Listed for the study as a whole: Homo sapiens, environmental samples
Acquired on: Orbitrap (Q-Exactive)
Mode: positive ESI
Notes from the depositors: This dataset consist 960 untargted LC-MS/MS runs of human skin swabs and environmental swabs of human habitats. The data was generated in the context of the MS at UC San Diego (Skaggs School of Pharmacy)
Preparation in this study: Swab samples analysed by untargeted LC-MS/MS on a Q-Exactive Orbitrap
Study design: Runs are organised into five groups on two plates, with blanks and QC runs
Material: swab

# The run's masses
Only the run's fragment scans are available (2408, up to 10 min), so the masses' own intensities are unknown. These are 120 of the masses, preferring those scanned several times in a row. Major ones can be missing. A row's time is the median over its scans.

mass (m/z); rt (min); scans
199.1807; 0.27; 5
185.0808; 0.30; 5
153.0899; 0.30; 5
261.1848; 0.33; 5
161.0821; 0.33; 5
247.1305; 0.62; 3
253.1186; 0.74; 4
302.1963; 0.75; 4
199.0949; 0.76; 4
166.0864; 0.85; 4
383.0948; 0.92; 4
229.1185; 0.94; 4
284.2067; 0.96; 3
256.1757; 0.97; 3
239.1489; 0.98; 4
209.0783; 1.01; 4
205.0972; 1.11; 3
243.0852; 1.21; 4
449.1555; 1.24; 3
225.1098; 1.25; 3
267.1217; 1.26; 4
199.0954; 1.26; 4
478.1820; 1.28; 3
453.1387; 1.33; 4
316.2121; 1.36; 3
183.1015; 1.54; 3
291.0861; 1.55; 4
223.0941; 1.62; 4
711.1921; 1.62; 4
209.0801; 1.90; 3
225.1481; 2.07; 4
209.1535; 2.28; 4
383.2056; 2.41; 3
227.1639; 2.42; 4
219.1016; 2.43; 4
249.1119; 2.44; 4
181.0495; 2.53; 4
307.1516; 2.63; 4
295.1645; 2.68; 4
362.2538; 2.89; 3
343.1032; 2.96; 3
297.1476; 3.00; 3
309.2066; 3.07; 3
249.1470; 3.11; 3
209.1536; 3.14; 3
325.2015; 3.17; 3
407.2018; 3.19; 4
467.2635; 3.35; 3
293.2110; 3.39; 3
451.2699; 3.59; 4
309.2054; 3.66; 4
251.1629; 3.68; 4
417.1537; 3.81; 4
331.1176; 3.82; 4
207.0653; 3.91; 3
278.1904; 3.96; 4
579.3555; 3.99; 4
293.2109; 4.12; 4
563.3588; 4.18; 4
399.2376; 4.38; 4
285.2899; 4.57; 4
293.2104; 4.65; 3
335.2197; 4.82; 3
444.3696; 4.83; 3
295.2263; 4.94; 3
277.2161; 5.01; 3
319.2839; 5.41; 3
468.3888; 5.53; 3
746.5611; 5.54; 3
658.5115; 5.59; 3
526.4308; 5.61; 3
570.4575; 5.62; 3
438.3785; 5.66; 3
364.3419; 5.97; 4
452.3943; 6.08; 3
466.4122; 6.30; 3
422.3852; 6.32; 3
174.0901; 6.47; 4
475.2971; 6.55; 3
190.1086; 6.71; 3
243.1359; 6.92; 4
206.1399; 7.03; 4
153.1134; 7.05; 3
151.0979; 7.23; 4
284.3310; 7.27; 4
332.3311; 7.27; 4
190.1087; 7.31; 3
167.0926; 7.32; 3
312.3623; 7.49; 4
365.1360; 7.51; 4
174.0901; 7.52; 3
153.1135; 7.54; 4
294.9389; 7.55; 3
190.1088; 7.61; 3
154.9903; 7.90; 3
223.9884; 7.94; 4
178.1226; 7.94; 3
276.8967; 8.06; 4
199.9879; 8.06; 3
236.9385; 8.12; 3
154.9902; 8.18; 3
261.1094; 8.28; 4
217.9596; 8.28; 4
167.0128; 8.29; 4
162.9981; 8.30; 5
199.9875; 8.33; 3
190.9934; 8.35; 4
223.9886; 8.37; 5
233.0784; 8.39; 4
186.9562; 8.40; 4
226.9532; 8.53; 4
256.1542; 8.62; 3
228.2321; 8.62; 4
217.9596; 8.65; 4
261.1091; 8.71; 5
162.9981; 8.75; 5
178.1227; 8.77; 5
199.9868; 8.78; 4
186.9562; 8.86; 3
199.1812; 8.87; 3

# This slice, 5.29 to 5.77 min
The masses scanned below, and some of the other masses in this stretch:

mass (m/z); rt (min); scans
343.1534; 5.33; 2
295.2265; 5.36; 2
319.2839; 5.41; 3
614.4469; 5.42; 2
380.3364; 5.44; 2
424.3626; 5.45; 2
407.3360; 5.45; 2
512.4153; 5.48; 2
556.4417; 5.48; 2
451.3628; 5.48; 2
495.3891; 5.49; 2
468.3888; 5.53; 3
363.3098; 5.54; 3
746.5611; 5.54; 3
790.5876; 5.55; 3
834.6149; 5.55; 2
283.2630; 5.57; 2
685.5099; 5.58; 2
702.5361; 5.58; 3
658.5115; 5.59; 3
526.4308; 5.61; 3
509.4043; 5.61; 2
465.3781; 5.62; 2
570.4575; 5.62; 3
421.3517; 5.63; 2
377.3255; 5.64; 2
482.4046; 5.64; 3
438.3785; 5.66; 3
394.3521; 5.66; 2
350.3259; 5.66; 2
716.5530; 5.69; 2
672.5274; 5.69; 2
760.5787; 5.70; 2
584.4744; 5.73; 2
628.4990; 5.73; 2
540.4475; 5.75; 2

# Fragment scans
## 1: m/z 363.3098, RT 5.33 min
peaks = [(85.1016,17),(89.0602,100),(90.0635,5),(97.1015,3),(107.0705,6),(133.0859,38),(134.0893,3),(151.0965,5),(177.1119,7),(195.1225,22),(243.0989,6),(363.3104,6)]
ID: The ion is C20H43O5+. Likely class: Organooxygen compounds.
Assigned peaks:
  85.1016: C6H13+
  107.0705: C4H11O3+
  151.0965: C6H15O4+
  195.1225: C8H19O5+ (loss of C12H24)
  363.3104: C20H43O5+ precursor

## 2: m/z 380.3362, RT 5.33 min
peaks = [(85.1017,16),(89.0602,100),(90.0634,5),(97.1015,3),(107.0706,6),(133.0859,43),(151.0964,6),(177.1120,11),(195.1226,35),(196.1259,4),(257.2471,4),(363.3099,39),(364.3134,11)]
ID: Likely 3,6,9,12-Tetraoxatetracosan-1-ol, CCCCCCCCCCCCOCCOCCOCCOCCO or a close isomer (C20H42O5, [M+NH4]+). Likely class: Organooxygen compounds.
Assigned peaks:
  85.1017: C6H13+
  107.0706: C4H11O3+
  151.0964: C6H15O4+
  195.1226: C8H19O5+ (loss of C12H27N)
  363.3099: C20H43O5+ (loss of NH3)

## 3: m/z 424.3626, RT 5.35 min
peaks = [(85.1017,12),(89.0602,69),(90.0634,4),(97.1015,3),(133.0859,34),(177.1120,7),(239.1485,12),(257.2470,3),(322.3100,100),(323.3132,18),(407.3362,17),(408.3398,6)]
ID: The ion is C22H50NO6+. Likely class: Organooxygen compounds.
Assigned peaks:
  85.1017: C6H13+
  239.1485: C10H23O6+ (loss of C12H27N)
  322.3100: C21H40NO+
  407.3362: C22H47O6+ (loss of NH3)

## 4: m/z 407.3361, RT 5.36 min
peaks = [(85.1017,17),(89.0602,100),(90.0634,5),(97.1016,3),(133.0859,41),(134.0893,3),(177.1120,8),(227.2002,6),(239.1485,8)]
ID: Level 3: C22H46O6 | [M+H]+ | Laureth-5 or isomer | O(CCOCCOCCO)CCOCCOCCCCCCCCCCCC Chain, branch and double-bond positions are not determined. Belongs to Organooxygen compounds.
Assigned peaks:
  85.1017: C6H13+
  97.1016: C7H13+
  239.1485: C10H23O6+ (loss of C12H24)

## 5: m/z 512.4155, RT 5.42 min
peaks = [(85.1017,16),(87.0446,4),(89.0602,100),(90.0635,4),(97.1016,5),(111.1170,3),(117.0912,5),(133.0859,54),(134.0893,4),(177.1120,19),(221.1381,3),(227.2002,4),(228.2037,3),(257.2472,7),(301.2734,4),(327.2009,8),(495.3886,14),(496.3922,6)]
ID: The ion is C26H58NO8+. Likely class: Organooxygen compounds.
Assigned peaks:
  85.1017: C6H13+
  87.0446: C4H7O2+
  89.0602: C4H9O2+
  97.1016: C7H13+
  117.0912: C6H13O2+
  133.0859: C6H13O3+
  177.1120: C8H17O4+
  257.2472: C16H33O2+
  327.2009: C14H31O8+ (loss of C12H27N)
  495.3886: C26H55O8+ (loss of NH3)

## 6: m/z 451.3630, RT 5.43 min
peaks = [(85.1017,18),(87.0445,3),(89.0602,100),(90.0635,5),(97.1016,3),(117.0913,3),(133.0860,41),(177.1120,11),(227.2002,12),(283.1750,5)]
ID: The ion is C24H51O7+.
Assigned peaks:
  85.1017: C6H13+
  227.2002: C14H27O2+
  283.1750: C12H27O7+ (loss of C12H24)

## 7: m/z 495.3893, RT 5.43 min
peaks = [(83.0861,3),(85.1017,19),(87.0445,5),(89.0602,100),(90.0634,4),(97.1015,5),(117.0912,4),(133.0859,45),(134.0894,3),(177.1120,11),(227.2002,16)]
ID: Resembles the [M+H]+ spectrum of Laureth-5 (CCCCCCCCCCCCOCCOCCOCCOCCOCCO, m/z 407.3367); the precursor differs by +C4H8O2. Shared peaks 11, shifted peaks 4. Likely C26H54O8, observed as [M+H]+. The scaffold is a hypothesis.
Assigned peaks:
  83.0861: C6H11+
  85.1017: C6H13+
  87.0445: C4H7O2+
  89.0602: C4H9O2+
  97.1015: C7H13+
  117.0912: C6H13O2+
  133.0859: C6H13O3+
  177.1120: C8H17O4+

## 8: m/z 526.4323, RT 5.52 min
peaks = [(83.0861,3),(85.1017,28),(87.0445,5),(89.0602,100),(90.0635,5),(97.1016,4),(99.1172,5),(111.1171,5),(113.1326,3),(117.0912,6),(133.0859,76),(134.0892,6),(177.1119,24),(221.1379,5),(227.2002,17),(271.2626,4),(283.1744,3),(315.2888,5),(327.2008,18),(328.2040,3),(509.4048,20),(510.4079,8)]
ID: Ion C27H60NO8+, likely [M+NH4]+ of C27H56O8; structure open. Likely class: Organooxygen compounds.
Assigned peaks:
  85.1017: C6H13+
  87.0445: C4H7O2+
  99.1172: C7H15+
  111.1171: C8H15+
  117.0912: C6H13O2+
  227.2002: C14H27O2+
  327.2008: C14H31O8+ (loss of C13H29N)
  509.4048: C27H57O8+ (loss of NH3)
Possible structures for C27H56O8 [M+NH4]+ (probability):
  CCCCCCCCCCCCCOCCOCCOCCOCCOCCOCCOCCO: 19%
  CCCCCCCCCCCC(C)OCCOCCOCCOCCOCCOCCOCCO (in silico): 10%
  not listed: 71%

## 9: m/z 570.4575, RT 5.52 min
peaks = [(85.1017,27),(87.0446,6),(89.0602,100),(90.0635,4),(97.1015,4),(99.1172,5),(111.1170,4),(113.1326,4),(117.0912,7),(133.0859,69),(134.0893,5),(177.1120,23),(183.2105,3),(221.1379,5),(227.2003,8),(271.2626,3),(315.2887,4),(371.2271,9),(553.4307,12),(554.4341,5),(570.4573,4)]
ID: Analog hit: Polidocanol | CCCCCCCCCCCCOCCOCCOCCOCCOCCOCCOCCOCCOCCO | [M+NH4]+ | delta -30.0106 | -CH2O. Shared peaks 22, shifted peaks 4. Formula C29H60O9, [M+NH4]+. The formula is firmer than the structure.
Assigned peaks:
  85.1017: C6H13+
  87.0446: C4H7O2+
  89.0602: C4H9O2+
  97.1015: C7H13+
  99.1172: C7H15+
  111.1170: C8H15+
  113.1326: C8H17+
  117.0912: C6H13O2+
  133.0859: C6H13O3+
  177.1120: C8H17O4+
  183.2105: C13H27+
  221.1379: C10H21O5+
  271.2626: C17H35O2+
  371.2271: C16H35O9+ (loss of C13H29N)
  553.4307: C29H61O9+ (loss of NH3)
  570.4573: C29H64NO9+ precursor

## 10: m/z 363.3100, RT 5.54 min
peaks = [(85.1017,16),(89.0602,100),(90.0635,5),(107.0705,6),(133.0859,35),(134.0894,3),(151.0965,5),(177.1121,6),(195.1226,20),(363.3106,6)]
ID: The ion is C20H43O5+. Likely class: Organooxygen compounds.
Assigned peaks:
  85.1017: C6H13+
  107.0705: C4H11O3+
  151.0965: C6H15O4+
  195.1226: C8H19O5+ (loss of C12H24)
  363.3106: C20H43O5+ precursor

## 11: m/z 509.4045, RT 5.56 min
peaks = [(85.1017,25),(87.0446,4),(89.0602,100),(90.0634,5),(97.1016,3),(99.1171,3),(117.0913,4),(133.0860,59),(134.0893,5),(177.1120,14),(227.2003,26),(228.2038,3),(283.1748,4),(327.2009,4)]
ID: Appears at about the same time as scan 8, and together they fit one molecule, C27H56O8, as [M+NH4]+ there and [M+H]+ here. So this ion is probably C27H57O8+.
Assigned peaks:
  85.1017: C6H13+
  117.0913: C6H13O2+
  227.2003: C14H27O2+
  283.1748: C12H27O7+
  327.2009: C14H31O8+ (loss of C13H26)
Possible structures for C27H56O8 [M+H]+ (probability):
  CCCCCCCCCCCCCOCCOCCOCCOCCOCCOCCOCCO: 13%
  CC(C)CCCCCCCCCCOCCOCCOCCOCCOCCOCCOCCO: 9%
  not listed: 78%

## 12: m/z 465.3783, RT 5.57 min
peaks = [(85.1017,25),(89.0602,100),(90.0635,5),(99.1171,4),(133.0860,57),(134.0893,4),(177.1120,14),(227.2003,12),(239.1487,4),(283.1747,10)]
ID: Ion C25H53O7+, likely [M+H]+ of C25H52O7; structure open. Likely class: Organooxygen compounds.
Assigned peaks:
  85.1017: C6H13+
  227.2003: C14H27O2+
  239.1487: C10H23O6+
  283.1747: C12H27O7+ (loss of C13H26)

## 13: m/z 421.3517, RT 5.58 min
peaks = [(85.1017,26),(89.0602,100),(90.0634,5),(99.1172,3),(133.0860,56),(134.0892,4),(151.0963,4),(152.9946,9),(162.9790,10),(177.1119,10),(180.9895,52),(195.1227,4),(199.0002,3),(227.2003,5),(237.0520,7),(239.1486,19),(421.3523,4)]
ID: Ion C23H49O6+, likely [M+H]+ of C23H48O6; structure open.
Assigned peaks:
  85.1017: C6H13+
  195.1227: C8H19O5+
  227.2003: C14H27O2+
  239.1486: C10H23O6+ (loss of C13H26)
  421.3523: C23H49O6+ precursor

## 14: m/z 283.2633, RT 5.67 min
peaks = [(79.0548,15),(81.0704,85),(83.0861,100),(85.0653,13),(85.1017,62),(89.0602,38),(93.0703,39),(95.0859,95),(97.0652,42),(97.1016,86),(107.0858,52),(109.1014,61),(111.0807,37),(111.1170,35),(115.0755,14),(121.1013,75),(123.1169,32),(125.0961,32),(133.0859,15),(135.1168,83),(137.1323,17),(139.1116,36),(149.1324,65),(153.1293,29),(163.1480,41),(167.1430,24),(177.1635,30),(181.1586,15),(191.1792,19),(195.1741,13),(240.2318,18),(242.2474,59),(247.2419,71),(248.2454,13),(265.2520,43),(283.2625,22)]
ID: The ion is C18H35O2+.
Assigned peaks:
  79.0548: C6H7+
  81.0704: C6H9+
  83.0861: C6H11+
  85.0653: C5H9O+ (loss of C13H26O)
  85.1017: C6H13+ (loss of C12H22O2)
  93.0703: C7H9+
  95.0859: C7H11+ (loss of C11H24O2)
  97.0652: C6H9O+ (loss of C12H26O)
  97.1016: C7H13+ (loss of C11H22O2)
  107.0858: C8H11+
  109.1014: C8H13+ (loss of C10H22O2)
  111.0807: C7H11O+ (loss of C11H24O)
  111.1170: C8H15+ (loss of C10H20O2)
  115.0755: C6H11O2+ (loss of C12H24)
  121.1013: C9H13+
  123.1169: C9H15+ (loss of C9H20O2)
  125.0961: C8H13O+ (loss of C10H22O)
  135.1168: C10H15+
  137.1323: C10H17+ (loss of C8H18O2)
  139.1116: C9H15O+ (loss of C9H20O)
  149.1324: C11H17+
  167.1430: C11H19O+ (loss of C7H16O)
  181.1586: C12H21O+ (loss of C6H14O)
  195.1741: C13H23O+ (loss of C5H12O)
  247.2419: C18H31+ (loss of 2 H2O)
  265.2520: C18H33O+ (loss of H2O)
  283.2625: C18H35O2+ precursor

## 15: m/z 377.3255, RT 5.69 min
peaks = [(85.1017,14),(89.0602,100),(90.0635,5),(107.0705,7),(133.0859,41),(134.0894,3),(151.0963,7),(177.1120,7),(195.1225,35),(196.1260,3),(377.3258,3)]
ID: The ion is C21H45O5+.
Assigned peaks:
  85.1017: C6H13+
  107.0705: C4H11O3+
  151.0963: C6H15O4+
  195.1225: C8H19O5+ (loss of C13H26)
  377.3258: C21H45O5+ precursor

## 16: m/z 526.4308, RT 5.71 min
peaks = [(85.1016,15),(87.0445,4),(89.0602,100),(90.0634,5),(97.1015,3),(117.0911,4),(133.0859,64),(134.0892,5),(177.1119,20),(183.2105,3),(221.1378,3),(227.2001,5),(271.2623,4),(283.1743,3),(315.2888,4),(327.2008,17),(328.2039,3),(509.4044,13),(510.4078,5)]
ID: Ion C27H60NO8+, likely [M+NH4]+ of C27H56O8; structure open.
Assigned peaks:
  85.1016: C6H13+
  87.0445: C4H7O2+
  117.0911: C6H13O2+
  227.2001: C14H27O2+
  327.2008: C14H31O8+ (loss of C13H29N)
  509.4044: C27H57O8+ (loss of NH3)
Possible structures for C27H56O8 [M+NH4]+ (probability):
  CCCCCCCCCCCCCOCCOCCOCCOCCOCCOCCOCCO: 19%
  CCCCCCCCCCCC(C)OCCOCCOCCOCCOCCOCCOCCO (in silico): 10%
  not listed: 71%

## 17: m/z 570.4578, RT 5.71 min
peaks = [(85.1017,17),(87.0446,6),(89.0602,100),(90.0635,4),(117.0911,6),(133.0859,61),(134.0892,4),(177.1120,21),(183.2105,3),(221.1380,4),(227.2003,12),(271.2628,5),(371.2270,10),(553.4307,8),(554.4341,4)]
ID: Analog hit: Polidocanol | CCCCCCCCCCCCOCCOCCOCCOCCOCCOCCOCCOCCOCCO | [M+NH4]+ | delta -30.0106 | -CH2O. (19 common, 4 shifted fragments) Likely C29H60O9, observed as [M+NH4]+. The link is tentative.
Assigned peaks:
  85.1017: C6H13+
  87.0446: C4H7O2+
  89.0602: C4H9O2+
  117.0911: C6H13O2+
  133.0859: C6H13O3+
  177.1120: C8H17O4+
  183.2105: C13H27+
  221.1380: C10H21O5+
  271.2628: C17H35O2+
  371.2270: C16H35O9+ (loss of C13H29N)
  553.4307: C29H61O9+ (loss of NH3)

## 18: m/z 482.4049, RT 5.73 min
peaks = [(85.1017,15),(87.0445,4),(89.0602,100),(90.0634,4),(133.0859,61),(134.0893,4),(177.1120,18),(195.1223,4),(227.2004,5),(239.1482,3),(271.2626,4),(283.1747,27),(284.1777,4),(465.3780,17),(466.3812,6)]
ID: Elutes with scan 12, and together they fit one molecule, C25H52O7, as [M+H]+ there and [M+NH4]+ here. That would make the ion C25H56NO7+.
Assigned peaks:
  85.1017: C6H13+
  227.2004: C14H27O2+
  283.1747: C12H27O7+ (loss of C13H29N)
  465.3780: C25H53O7+ (loss of NH3)

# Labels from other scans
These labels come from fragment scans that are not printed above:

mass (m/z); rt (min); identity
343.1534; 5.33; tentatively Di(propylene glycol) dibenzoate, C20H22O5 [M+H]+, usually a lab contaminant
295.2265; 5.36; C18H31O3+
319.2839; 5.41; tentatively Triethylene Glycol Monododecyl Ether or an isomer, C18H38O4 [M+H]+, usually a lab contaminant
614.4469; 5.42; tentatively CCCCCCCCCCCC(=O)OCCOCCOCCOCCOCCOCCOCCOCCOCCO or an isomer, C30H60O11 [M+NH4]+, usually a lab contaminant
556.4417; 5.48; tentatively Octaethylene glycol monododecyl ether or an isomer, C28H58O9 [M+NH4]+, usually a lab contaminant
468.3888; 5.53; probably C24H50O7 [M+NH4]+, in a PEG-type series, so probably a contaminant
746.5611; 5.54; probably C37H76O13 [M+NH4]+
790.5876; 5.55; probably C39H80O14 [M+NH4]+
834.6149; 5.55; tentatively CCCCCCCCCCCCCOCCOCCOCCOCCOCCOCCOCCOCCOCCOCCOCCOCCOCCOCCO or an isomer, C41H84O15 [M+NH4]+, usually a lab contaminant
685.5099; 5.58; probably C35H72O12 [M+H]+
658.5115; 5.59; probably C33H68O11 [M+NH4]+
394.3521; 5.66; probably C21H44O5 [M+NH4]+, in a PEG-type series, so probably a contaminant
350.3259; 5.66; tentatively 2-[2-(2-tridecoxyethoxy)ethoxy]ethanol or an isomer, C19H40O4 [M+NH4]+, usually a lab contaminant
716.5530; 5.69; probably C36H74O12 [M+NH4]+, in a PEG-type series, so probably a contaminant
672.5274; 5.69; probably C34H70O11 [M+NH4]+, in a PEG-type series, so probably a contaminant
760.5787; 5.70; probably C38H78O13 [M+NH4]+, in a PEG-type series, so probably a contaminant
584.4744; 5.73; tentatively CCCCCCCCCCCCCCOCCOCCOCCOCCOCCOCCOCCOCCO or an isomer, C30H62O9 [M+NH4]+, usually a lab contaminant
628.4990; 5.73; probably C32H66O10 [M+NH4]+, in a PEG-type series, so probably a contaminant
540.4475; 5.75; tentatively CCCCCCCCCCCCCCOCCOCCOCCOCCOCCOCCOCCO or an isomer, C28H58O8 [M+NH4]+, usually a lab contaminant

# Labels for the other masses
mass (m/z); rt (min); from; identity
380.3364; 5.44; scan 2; likely 3,6,9,12-Tetraoxatetracosan-1-ol or an isomer, C20H42O5 [M+NH4]+, usually a lab contaminant
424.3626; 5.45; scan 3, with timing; probably [M+NH4]+ of the molecule that gives 407.3360 (tentatively Laureth-5 or an isomer), usually a lab contaminant
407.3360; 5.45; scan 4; tentatively Laureth-5 or an isomer, C22H46O6 [M+H]+, usually a lab contaminant
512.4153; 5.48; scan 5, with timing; probably [M+NH4]+ of the molecule that gives 495.3891 (C26H54O8), in a PEG-type series, so probably a contaminant
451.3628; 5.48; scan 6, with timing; probably [M+H]+ of the molecule that gives 468.3888 (C24H50O7), in a PEG-type series, so probably a contaminant
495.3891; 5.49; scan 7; probably C26H54O8 [M+H]+, in a PEG-type series, so probably a contaminant
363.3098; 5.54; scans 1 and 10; C20H43O5+, in a PEG-type series, so probably a contaminant
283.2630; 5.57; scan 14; C18H35O2+
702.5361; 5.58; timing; probably [M+NH4]+ of the molecule that gives 685.5099 (C35H72O12)
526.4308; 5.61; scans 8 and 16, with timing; probably [M+NH4]+ of the molecule that gives 509.4043 (C27H56O8), in a PEG-type series, so probably a contaminant
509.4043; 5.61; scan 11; probably C27H56O8 [M+H]+, in a PEG-type series, so probably a contaminant
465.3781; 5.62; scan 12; probably C25H52O7 [M+H]+, in a PEG-type series, so probably a contaminant
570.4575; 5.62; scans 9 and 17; probably C29H60O9 [M+NH4]+, in a PEG-type series, so probably a contaminant
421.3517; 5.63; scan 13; probably C23H48O6 [M+H]+, in a PEG-type series, so probably a contaminant
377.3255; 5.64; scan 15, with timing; probably [M+H]+ of the molecule that gives 394.3521 (C21H44O5), in a PEG-type series, so probably a contaminant
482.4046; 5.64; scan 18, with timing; probably [M+NH4]+ of the molecule that gives 465.3781 (C25H52O7), in a PEG-type series, so probably a contaminant
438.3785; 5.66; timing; probably [M+NH4]+ of the molecule that gives 421.3517 (C23H48O6), in a PEG-type series, so probably a contaminant

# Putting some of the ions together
- At 5.45 min, 2 masses probably come from one molecule, tentatively Laureth-5 or an isomer (C22H46O6), usually a lab contaminant: 407.3360 [M+H]+ and 424.3626 [M+NH4]+.
- At 5.49 min, 2 masses probably come from one molecule, C26H54O8, in a PEG-type series, so probably a contaminant: 495.3891 [M+H]+ and 512.4153 [M+NH4]+.
- At 5.53 min, 2 masses probably come from one molecule, C24H50O7, in a PEG-type series, so probably a contaminant: 468.3888 [M+NH4]+ and 451.3628 [M+H]+.
- At 5.58 min, 2 masses probably come from one molecule, C35H72O12: 685.5099 [M+H]+ and 702.5361 [M+NH4]+.
- At 5.61 min, 2 masses probably come from one molecule, C27H56O8, in a PEG-type series, so probably a contaminant: 509.4043 [M+H]+ and 526.4308 [M+NH4]+.
- At 5.62 min, 2 masses probably come from one molecule, C25H52O7, in a PEG-type series, so probably a contaminant: 465.3781 [M+H]+ and 482.4046 [M+NH4]+.
- At 5.63 min, 2 masses probably come from one molecule, C23H48O6, in a PEG-type series, so probably a contaminant: 421.3517 [M+H]+ and 438.3785 [M+NH4]+.
- At 5.66 min, 2 masses probably come from one molecule, C21H44O5, in a PEG-type series, so probably a contaminant: 394.3521 [M+NH4]+ and 377.3255 [M+H]+.